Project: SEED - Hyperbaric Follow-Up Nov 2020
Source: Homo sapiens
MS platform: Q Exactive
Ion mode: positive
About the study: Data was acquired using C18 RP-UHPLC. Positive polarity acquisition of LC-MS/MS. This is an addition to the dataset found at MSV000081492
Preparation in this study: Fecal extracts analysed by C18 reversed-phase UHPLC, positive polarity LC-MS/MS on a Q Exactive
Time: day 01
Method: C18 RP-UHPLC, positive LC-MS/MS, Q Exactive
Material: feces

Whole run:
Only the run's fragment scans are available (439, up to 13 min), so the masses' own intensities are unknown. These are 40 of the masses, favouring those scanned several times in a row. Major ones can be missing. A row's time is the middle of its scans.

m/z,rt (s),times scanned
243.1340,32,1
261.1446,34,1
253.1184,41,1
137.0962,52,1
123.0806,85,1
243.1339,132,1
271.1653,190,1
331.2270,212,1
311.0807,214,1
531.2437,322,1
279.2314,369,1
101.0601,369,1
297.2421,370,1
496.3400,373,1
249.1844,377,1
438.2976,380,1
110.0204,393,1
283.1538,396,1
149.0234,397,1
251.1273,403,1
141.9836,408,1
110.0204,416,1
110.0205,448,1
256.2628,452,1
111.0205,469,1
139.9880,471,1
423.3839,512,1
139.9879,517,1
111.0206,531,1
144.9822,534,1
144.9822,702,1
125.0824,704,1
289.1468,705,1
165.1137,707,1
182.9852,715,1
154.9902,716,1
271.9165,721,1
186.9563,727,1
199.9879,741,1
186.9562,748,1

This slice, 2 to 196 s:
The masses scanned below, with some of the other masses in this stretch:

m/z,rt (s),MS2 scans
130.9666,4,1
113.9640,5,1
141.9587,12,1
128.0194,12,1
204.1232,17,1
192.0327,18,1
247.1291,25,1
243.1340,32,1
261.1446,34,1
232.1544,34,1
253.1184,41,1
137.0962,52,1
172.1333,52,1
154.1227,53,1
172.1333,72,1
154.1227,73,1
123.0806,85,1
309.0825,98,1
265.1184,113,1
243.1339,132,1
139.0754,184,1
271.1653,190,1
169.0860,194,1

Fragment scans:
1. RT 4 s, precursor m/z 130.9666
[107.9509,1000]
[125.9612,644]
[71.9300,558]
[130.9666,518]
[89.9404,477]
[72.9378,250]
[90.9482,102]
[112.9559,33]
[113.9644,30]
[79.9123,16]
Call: Likely inorganic or metal-containing ion. Confidence 0.80.

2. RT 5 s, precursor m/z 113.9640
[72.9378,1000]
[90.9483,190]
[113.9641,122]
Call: Likely iron adduct ion: FeC2H4NO+. A better scan would help confirm this. Confidence 0.94.

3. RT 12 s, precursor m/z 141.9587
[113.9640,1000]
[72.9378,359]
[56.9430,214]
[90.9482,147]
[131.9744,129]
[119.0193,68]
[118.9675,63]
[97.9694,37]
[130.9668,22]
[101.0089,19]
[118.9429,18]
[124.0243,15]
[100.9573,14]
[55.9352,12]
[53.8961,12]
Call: Likely inorganic or metal-containing ion. Confidence 0.80.

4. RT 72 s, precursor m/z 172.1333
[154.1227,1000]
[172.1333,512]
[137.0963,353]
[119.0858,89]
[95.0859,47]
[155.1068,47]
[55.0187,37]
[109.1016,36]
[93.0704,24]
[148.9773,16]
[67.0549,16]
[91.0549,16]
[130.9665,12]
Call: [M+H]+, C9H17NO2, C(C(=O)O)C1(CN)CCCCC1, gabapentin [level 2].
Fragment ions:
- 55.0187: C3H3O+
- 67.0549: C5H7+
- 91.0549: C7H7+
- 93.0704: C7H9+
- 95.0859: C7H11+ (C2H7NO2 lost)
- 109.1016: C8H13+ (CH5NO2 lost)
- 119.0858: C9H11+ (2 H2O + NH3 lost)
- 137.0963: C9H13O+ (H2O + NH3 lost)
- 154.1227: C9H16NO+ (H2O lost)
- 155.1068: C9H15O2+ (NH3 lost)
- 172.1333: C9H18NO2+ precursor

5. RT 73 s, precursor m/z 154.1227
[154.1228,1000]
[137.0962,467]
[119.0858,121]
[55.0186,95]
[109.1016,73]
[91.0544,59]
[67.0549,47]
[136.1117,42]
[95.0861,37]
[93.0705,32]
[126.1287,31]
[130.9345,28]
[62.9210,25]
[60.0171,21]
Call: Elutes with scan 4, and together they fit one molecule, C9H17NO2, as [M+H]+ there and [M+H-H2O]+ here. The ion is then C9H16NO+.
Fragment ions:
- 55.0186: C3H3O+ (C6H13N lost)
- 67.0549: C5H7+ (C4H9NO lost)
- 91.0544: C7H7+
- 93.0705: C7H9+ (C2H7NO lost)
- 95.0861: C7H11+ (C2H5NO lost)
- 109.1016: C8H13+ (CH3NO lost)
- 119.0858: C9H11+ (H2O + NH3 lost)
- 126.1287: C8H16N+ (CO lost)
- 136.1117: C9H14N+ (H2O lost)
- 137.0962: C9H13O+ (NH3 lost)
- 154.1228: C9H16NO+ precursor

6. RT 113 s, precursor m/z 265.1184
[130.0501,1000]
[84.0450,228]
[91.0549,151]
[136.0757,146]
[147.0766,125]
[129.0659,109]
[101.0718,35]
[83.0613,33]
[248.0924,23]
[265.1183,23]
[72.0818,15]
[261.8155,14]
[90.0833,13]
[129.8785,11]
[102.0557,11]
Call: [M+H]+ of Phenylacetylglutamine (C13H16N2O4); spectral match. N=C(O)CCC(N=C(O)Cc1ccccc1)C(=O)O.
Fragment ions:
- 83.0613: C4H7N2+
- 84.0450: C4H6NO+
- 91.0549: C7H7+ benzyl/tropylium
- 101.0718: C4H9N2O+
- 102.0557: C4H8NO2+
- 129.0659: C5H9N2O2+
- 130.0501: C5H8NO3+
- 136.0757: C8H10NO+
- 147.0766: C5H11N2O3+
- 248.0924: C13H14NO4+ (NH3 lost)
- 265.1183: C13H17N2O4+ precursor

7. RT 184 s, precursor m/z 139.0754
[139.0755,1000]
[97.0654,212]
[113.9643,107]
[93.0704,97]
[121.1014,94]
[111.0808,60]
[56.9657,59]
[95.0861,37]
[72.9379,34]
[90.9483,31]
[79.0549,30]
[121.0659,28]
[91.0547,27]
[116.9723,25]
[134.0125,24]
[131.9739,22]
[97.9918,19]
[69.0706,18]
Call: The ion is C8H11O2+. Confidence 1.00.
Fragment ions:
- 69.0706: C5H9+ (C3H2O2 lost)
- 79.0549: C6H7+ (C2H4O2 lost)
- 91.0547: C7H7+ (CH4O2 lost)
- 93.0704: C7H9+ (CH2O2 lost)
- 95.0861: C7H11+ (CO2 lost)
- 97.0654: C6H9O+ (C2H2O lost)
- 111.0808: C7H11O+ (CO lost)
- 121.0659: C8H9O+ (H2O lost)
- 139.0755: C8H11O2+ precursor

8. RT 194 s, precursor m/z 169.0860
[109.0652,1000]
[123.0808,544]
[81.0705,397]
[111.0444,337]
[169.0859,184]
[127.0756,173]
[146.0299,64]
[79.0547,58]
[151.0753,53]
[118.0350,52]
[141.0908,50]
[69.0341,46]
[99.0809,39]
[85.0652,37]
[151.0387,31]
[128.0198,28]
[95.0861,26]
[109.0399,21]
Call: C9H13O3+; most likely C9H12O3 as [M+H]+. No structure assigned. Confidence 0.79.
Fragment ions:
- 69.0341: C4H5O+
- 79.0547: C6H7+ (C3H6O3 lost)
- 81.0705: C6H9+ (C3H4O3 lost)
- 109.0652: C7H9O+ (C2H4O2 lost)
- 111.0444: C6H7O2+ (C3H6O lost)
- 127.0756: C7H11O2+ (C2H2O lost)
- 141.0908: C8H13O2+ (CO lost)
- 151.0753: C9H11O2+ (H2O lost)
- 169.0859: C9H13O3+ precursor
Chance of each structure for C9H12O3 [M+H]+:
- 24% 3-methyl-2-(3-oxobutyl)-2H-furan-5-one, CC(=O)CCC1OC(=O)C=C1C
- 8% CC(=O)CCC1=C(C)COC1=O (in silico)
- 5% 3,5-dimethyl-5-(2-oxopropyl)furan-2-one, CC(=O)CC1(C)C=C(C)C(=O)O1
- 3% 2-(3-oxobutyl)cyclopentane-1,3-dione, CC(=O)CCC1C(=O)CCC1=O
- 60% none of these

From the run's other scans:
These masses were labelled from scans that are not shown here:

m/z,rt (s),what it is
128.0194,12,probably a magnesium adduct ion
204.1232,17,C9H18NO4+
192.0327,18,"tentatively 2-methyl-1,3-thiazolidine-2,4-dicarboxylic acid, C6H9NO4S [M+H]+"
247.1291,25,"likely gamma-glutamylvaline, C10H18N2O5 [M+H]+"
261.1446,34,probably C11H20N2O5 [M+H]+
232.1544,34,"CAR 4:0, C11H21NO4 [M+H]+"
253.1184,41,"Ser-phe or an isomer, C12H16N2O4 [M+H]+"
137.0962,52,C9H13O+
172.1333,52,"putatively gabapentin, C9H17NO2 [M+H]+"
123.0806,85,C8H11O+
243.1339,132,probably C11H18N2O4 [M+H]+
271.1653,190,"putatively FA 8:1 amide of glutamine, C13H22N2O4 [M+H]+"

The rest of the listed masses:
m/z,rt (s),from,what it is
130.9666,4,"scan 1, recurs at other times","probably an inorganic or metal-containing ion (perhaps background, or a peak's tail)"
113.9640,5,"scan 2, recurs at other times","probably an iron adduct ion (perhaps background, or a peak's tail)"
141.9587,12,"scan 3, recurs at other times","probably an inorganic or metal-containing ion (perhaps background, or a peak's tail)"
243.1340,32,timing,probably [M+H-H2O]+ of the molecule that gives 261.1446 (C11H20N2O5)
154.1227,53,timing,probably [M+H-H2O]+ of the molecule that gives 172.1333 (putatively gabapentin)
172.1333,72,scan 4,"putatively gabapentin, C9H17NO2 [M+H]+"
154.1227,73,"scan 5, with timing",probably [M+H-H2O]+ of the molecule that gives 172.1333 (putatively gabapentin)
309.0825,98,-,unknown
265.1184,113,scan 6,"putatively Phenylacetylglutamine, C13H16N2O4 [M+H]+"
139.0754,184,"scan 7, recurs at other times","C8H11O2+ (perhaps background, or a peak's tail)"
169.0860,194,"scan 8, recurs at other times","probably C9H12O3 [M+H]+ (perhaps background, or a peak's tail)"

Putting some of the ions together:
- At 34 s, 2 masses probably come from one molecule, C11H20N2O5: 261.1446 [M+H]+ and 243.1340 [M+H-H2O]+.
- At 52 s, 2 masses probably come from one molecule, putatively gabapentin (C9H17NO2): 172.1333 [M+H]+ and 154.1227 [M+H-H2O]+.
- At 72 s, 2 masses probably come from one molecule, putatively gabapentin (C9H17NO2): 172.1333 [M+H]+ and 154.1227 [M+H-H2O]+.